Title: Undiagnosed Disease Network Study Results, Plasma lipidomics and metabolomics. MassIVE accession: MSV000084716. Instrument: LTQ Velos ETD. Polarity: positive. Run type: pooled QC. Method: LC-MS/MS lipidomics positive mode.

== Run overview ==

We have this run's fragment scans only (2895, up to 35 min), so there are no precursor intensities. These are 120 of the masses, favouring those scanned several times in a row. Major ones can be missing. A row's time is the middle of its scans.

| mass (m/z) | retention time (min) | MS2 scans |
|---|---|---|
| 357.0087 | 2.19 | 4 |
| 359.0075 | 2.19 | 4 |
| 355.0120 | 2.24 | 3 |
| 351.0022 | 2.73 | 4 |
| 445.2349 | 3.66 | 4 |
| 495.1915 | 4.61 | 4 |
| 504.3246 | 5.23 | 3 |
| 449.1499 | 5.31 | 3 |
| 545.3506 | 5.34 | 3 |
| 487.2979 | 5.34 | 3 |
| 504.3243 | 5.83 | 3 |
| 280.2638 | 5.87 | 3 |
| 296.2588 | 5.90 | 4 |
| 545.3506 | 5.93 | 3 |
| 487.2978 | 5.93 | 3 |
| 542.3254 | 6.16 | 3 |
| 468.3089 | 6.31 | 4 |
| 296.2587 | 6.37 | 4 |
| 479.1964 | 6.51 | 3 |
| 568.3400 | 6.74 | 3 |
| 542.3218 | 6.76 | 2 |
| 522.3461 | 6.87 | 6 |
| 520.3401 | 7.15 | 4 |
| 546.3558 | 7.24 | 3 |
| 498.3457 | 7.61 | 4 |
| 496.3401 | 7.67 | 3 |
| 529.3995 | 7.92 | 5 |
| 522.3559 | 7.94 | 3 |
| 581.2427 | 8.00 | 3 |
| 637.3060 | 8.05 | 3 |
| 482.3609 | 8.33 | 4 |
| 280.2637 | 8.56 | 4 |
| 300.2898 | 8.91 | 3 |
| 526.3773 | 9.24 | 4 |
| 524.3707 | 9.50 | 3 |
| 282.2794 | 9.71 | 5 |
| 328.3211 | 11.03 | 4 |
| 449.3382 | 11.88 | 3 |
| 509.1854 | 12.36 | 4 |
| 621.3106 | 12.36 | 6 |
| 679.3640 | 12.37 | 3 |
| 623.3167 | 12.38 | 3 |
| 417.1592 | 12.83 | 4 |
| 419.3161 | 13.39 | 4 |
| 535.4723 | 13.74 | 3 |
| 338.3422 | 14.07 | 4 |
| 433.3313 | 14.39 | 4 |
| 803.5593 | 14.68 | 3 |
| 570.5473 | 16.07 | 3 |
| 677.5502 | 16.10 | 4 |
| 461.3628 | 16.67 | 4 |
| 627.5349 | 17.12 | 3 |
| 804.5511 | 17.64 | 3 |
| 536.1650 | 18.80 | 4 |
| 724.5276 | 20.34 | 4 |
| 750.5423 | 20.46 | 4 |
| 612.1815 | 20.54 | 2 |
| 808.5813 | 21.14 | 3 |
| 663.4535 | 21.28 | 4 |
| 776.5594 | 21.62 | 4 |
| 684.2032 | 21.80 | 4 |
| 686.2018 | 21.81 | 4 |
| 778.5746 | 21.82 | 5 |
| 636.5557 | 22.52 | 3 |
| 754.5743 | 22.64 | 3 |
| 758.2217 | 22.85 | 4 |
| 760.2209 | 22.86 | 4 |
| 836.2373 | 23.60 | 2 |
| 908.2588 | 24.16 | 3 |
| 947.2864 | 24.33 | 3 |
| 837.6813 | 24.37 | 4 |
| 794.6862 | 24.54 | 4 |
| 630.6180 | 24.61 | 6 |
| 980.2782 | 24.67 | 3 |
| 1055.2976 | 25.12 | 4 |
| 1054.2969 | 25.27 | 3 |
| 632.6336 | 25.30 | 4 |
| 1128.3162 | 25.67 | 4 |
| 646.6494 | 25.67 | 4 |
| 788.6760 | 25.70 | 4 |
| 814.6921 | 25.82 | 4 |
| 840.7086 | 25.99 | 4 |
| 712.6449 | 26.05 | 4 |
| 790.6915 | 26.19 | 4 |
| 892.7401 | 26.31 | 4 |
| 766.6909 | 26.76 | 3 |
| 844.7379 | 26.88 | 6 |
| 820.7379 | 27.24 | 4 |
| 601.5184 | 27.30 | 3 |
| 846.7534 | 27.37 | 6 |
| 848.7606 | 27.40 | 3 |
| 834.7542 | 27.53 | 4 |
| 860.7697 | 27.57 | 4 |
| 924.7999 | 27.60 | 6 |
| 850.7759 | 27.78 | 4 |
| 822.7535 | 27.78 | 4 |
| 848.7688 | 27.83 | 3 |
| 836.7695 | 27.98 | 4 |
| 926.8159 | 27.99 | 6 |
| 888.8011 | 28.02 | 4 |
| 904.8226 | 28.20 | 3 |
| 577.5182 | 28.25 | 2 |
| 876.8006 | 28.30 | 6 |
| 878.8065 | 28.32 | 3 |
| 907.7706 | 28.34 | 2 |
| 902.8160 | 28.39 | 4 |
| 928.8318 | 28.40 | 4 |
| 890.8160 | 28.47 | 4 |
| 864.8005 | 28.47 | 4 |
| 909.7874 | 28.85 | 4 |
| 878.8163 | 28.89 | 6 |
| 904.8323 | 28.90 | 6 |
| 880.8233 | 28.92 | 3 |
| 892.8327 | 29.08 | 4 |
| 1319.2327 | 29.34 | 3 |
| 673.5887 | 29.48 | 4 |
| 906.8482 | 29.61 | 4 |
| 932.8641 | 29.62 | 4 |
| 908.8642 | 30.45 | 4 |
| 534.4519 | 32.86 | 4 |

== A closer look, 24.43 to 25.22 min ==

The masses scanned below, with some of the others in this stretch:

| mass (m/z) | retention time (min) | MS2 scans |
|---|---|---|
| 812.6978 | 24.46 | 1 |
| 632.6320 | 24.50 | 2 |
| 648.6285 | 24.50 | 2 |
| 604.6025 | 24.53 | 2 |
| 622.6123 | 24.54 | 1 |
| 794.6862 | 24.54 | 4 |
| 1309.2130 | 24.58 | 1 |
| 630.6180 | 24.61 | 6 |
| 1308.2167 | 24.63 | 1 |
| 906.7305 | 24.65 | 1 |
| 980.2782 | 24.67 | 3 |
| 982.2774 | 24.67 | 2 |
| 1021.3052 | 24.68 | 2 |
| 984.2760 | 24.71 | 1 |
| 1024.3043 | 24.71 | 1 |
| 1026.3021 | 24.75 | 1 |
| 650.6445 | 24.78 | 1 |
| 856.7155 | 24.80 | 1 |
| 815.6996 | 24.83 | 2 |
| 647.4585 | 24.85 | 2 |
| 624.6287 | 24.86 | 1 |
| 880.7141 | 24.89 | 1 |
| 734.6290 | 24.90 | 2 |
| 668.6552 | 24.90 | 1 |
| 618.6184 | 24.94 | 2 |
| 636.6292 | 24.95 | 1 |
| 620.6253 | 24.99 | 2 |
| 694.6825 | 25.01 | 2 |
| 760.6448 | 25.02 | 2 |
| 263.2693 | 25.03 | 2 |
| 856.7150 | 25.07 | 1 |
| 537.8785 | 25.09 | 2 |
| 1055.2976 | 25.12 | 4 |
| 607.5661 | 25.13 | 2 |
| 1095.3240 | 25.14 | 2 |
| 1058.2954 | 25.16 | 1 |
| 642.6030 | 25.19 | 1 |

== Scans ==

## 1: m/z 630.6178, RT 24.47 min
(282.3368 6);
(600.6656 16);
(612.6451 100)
Reads as inorganic or metal-containing ion.

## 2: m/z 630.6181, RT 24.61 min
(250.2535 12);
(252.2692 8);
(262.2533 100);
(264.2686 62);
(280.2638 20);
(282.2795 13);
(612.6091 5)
Fragments are those of a ceramide. Mass fits Cer 42:2;O2, C42H81NO3, as [M+H-H2O]+.
Peak formulas, by exact mass: 250.2535 C17H32N+ | 252.2692 C17H34N+ | 262.2533 C18H32N+ | 264.2686 C18H34N+ | 280.2638 C18H34NO+ | 282.2795 C18H36NO+ | 612.6091 C42H78NO+ (loss of H2O)

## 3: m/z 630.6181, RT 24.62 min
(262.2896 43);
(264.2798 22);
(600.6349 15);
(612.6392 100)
The ion is C42H80NO2+. A better scan would help confirm this. Much of the strong signal is not assigned to this ion.

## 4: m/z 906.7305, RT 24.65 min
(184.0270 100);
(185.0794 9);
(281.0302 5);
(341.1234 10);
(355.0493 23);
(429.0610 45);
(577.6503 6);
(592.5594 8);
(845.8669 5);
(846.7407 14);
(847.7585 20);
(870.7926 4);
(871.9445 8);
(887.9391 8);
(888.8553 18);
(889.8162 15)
Tentative composition C54H101NO7P+. A better scan would help confirm this.

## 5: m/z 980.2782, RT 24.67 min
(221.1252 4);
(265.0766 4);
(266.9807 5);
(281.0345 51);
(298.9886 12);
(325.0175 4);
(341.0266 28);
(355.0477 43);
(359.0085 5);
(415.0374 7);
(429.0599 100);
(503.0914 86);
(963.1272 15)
Likely formula C45H51NO22 ([M+Na]+, ion C45H51NNaO22+). A better scan would help confirm this.
Peak formulas, by exact mass: 341.0266 C15H10NaO8+ | 355.0477 C9H16NaO13+

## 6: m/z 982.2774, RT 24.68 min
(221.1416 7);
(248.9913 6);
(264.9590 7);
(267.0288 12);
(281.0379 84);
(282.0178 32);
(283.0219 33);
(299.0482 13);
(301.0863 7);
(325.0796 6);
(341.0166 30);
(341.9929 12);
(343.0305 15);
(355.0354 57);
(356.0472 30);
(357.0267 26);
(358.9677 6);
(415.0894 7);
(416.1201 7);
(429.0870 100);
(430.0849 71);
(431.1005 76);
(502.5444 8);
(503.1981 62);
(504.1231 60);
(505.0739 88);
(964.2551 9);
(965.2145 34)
Tentative composition C43H52NO25+. A better scan would help confirm this.
Peak formulas, by exact mass: 301.0863 C20H13O3+ | 341.9929 C8H8NO14+ | 343.0305 C13H11O11+ | 356.0472 C10H14NO13+ | 416.1201 C17H22NO11+ | 429.0870 C14H21O15+ | 431.1005 C24H17NO7+• | 504.1231 C34H18NO4+

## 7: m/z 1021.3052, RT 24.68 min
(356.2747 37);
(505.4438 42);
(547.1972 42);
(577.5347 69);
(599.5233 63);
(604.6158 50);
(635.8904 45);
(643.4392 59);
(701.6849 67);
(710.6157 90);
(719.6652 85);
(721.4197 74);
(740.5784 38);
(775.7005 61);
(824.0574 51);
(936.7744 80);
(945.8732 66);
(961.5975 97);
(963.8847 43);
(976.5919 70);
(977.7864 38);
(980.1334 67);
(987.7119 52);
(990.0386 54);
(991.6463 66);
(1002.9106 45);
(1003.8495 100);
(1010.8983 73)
Tentative composition C47H54N2NaO22+. This ion alone may not settle the call.

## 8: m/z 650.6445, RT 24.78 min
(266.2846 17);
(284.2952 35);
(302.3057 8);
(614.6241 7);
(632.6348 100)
A weak lead: Cer 42:1;O2, C42H83NO3, [M+H]+.
Peak formulas, by exact mass: 266.2846 C18H36N+ | 284.2952 C18H38NO+ | 302.3057 C18H40NO2+ | 614.6241 C42H80NO+ (loss of 2 H2O) | 632.6348 C42H82NO2+ (loss of H2O)

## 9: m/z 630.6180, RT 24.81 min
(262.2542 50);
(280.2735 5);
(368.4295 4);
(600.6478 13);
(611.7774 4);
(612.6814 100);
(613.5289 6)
Tentative composition C42H80NO2+. Much of the strong signal is not assigned to this ion.

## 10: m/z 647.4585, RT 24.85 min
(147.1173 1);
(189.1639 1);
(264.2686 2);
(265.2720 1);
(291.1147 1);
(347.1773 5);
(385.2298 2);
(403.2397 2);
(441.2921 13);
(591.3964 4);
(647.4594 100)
Likely formula C42H63O3P ([M+H]+, ion C42H64O3P+). Class: Benzene and substituted derivatives.
Possible structures for C42H63O3P [M+H]+ (probability): Irgafos 168, CC(C)(C)c1ccc(OP(Oc2ccc(C(C)(C)C)cc2C(C)(C)C)Oc2ccc(C(C)(C)C)cc2C(C)(C)C)c(C(C)(C)C)c1, p=0.42 | tris(3,5-ditert-butylphenyl) phosphite, CC(C)(C)c1cc(OP(Oc2cc(C(C)(C)C)cc(C(C)(C)C)c2)Oc2cc(C(C)(C)C)cc(C(C)(C)C)c2)cc(C(C)(C)C)c1, p=0.03 | other, p=0.55
Peak formulas, by exact mass: 147.1173 C11H15+ | 189.1639 C14H21+ | 291.1147 C16H20O3P+ | 347.1773 C20H28O3P+ | 403.2397 C24H36O3P+ | 591.3964 C38H56O3P+ (loss of C4H8) | 647.4594 C42H64O3P+ precursor

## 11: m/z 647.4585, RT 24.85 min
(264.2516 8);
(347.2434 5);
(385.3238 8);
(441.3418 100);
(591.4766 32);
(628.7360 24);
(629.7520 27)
The ion is C42H64O3P+. A better scan would help confirm this.

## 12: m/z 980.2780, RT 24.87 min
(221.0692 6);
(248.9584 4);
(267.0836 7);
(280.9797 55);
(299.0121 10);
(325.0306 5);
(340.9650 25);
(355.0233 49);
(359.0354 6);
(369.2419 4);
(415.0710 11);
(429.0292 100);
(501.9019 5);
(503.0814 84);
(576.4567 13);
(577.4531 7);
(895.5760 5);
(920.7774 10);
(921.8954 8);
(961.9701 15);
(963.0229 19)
Likely formula C45H51NO22 ([M+Na]+, ion C45H51NNaO22+). A better scan would help confirm this.
Peak formulas, by exact mass: 267.0836 C11H16NaO6+ | 325.0306 C15H10NaO7+

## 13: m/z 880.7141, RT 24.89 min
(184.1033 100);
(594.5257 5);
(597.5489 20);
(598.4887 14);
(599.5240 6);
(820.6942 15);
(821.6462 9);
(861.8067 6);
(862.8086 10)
Tentative composition C52H99NO7P+. A better scan would help confirm this.

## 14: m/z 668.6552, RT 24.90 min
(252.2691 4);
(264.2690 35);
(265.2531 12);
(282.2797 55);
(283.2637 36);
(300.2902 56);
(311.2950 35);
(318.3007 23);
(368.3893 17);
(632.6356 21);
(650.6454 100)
Probably Cer 42:0;O3, C42H85NO4, as [M+H]+.
Peak formulas, by exact mass: 252.2691 C17H34N+ | 264.2690 C18H34N+ | 265.2531 C18H33O+ | 282.2797 C18H36NO+ | 283.2637 C18H35O2+ | 300.2902 C18H38NO2+ | 311.2950 C20H39O2+ | 318.3007 C18H40NO3+ | 368.3893 C24H50NO+ | 632.6356 C42H82NO2+ (loss of 2 H2O) | 650.6454 C42H84NO3+ (loss of H2O)

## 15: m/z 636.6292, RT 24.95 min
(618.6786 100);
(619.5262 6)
Tentative composition C41H82NO3+. A better scan would help confirm this. Much of the strong signal is not assigned to this ion.

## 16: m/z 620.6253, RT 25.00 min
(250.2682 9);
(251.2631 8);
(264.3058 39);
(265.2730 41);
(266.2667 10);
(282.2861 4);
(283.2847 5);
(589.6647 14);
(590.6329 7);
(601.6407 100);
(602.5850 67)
Tentative composition C41H80NO2+. The selected precursor is its M+2 isotope peak.

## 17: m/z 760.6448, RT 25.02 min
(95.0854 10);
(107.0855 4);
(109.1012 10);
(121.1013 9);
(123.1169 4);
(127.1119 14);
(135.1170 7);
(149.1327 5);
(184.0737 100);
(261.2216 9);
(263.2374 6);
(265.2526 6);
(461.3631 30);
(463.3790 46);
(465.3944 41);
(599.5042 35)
triacylglycerol; TG 44:4; C47H82O6; [M+NH4]+. Only the total of carbons and double bonds is known.
Peak formulas, by exact mass: 95.0854 C7H11+ | 107.0855 C8H11+ | 109.1012 C8H13+ | 121.1013 C9H13+ | 123.1169 C9H15+ | 127.1119 C8H15O+ | 135.1170 C10H15+ | 149.1327 C11H17+ | 261.2216 C18H29O+ | 263.2374 C18H31O+ | 265.2526 C18H33O+ | 461.3631 C29H49O4+ | 463.3790 C29H51O4+ | 465.3944 C29H53O4+ | 599.5042 C39H67O4+

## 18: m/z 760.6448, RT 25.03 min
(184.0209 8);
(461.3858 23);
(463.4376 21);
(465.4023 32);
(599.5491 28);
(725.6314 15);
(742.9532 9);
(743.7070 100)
Tentative composition C47H86NO6+. A better scan would help confirm this.

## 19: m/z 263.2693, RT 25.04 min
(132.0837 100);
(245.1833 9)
Tentative composition C14H35N2O2+. A better scan would help confirm this. Much of the strong signal is not assigned to this ion.

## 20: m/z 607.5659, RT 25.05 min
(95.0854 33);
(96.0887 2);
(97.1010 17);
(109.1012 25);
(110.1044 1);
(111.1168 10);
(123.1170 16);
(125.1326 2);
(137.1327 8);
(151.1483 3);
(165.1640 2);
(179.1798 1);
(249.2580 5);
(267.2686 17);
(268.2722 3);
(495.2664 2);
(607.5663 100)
The ion is C39H75O4+. Class: Glycerolipids.
Peak formulas, by exact mass: 95.0854 C7H11+ | 97.1010 C7H13+ | 109.1012 C8H13+ | 111.1168 C8H15+ | 123.1170 C9H15+ | 125.1326 C9H17+ | 137.1327 C10H17+ | 151.1483 C11H19+ | 165.1640 C12H21+ | 179.1798 C13H23+ | 249.2580 C18H33+ | 267.2686 C18H35O+ | 607.5663 C39H75O4+ precursor

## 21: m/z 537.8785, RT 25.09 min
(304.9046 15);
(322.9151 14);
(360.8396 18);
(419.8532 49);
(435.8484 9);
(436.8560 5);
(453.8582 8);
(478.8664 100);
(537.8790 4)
Reads as inorganic or metal-containing ion.

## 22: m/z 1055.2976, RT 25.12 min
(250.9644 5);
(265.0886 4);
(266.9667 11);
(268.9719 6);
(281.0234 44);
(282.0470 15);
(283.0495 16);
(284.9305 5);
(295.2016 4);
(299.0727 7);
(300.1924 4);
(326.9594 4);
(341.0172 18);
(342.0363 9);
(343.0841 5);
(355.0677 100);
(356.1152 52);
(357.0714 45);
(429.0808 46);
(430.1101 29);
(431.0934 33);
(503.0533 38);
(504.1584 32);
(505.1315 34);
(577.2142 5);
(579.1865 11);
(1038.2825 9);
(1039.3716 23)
Reads as siloxane background ion. A better scan would help confirm this.

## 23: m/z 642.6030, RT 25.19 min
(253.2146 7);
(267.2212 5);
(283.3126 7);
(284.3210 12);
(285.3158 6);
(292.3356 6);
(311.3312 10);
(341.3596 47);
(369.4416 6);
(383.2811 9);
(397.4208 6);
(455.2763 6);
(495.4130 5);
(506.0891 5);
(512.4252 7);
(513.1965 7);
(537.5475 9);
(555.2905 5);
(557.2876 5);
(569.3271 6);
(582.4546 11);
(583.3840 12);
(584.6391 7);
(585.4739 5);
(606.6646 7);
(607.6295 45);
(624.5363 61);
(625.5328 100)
Tentative composition C39H80NO5+.

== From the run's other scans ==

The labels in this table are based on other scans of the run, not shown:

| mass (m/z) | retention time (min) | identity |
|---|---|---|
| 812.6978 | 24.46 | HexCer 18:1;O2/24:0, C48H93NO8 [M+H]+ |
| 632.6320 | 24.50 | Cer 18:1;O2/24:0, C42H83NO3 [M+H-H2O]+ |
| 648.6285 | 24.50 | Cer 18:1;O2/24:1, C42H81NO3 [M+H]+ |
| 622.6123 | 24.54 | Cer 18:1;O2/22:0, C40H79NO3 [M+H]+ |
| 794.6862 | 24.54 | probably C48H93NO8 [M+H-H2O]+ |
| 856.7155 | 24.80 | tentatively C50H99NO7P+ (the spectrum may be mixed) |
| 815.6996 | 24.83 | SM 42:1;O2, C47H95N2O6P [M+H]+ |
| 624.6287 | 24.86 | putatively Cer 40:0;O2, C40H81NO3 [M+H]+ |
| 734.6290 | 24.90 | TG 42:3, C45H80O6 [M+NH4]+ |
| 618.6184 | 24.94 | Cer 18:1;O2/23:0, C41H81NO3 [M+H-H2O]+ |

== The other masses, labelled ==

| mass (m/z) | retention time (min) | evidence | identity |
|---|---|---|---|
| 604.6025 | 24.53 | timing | probably [M+H-H2O]+ of the molecule that gives 622.6123 (Cer 18:1;O2/22:0) |
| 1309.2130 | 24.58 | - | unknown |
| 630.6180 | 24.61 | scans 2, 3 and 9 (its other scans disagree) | Cer 42:2;O2, C42H81NO3 [M+H-H2O]+ |
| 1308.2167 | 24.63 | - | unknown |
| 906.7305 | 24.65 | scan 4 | tentatively C54H101NO7P+ |
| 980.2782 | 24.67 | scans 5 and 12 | probably C45H51NO22 [M+Na]+ |
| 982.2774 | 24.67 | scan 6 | tentatively C43H52NO25+ |
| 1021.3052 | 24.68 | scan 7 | tentatively C47H54N2NaO22+ |
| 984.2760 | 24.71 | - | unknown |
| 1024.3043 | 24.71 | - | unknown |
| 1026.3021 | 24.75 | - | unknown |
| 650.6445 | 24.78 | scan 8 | tentatively Cer 42:1;O2, C42H83NO3 [M+H]+ |
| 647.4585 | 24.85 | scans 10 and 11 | probably C42H63O3P [M+H]+ |
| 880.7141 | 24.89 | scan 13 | tentatively C52H99NO7P+ |
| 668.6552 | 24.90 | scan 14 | likely Cer 42:0;O3, C42H85NO4 [M+H]+ |
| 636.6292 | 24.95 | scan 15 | tentatively C41H82NO3+ (the spectrum may be mixed) |
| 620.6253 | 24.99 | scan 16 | perhaps an isotope peak of C41H80NO2+ |
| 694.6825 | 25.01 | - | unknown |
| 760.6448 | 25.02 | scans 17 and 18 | TG 44:4, C47H82O6 [M+NH4]+ |
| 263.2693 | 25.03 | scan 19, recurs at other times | tentatively C14H35N2O2+ (the spectrum may be mixed) (perhaps background, or a peak's tail) |
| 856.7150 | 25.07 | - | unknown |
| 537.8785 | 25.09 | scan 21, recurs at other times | probably an inorganic or metal-containing ion (perhaps background, or a peak's tail) |
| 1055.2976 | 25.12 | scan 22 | probably a siloxane background ion |
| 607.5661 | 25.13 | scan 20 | C39H75O4+ |
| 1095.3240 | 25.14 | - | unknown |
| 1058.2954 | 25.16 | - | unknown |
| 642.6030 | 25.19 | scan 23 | tentatively C39H80NO5+ |

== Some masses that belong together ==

- At 24.54 min, 2 masses probably come from one molecule, Cer 18:1;O2/22:0 (C40H79NO3): 622.6123 [M+H]+ and 604.6025 [M+H-H2O]+.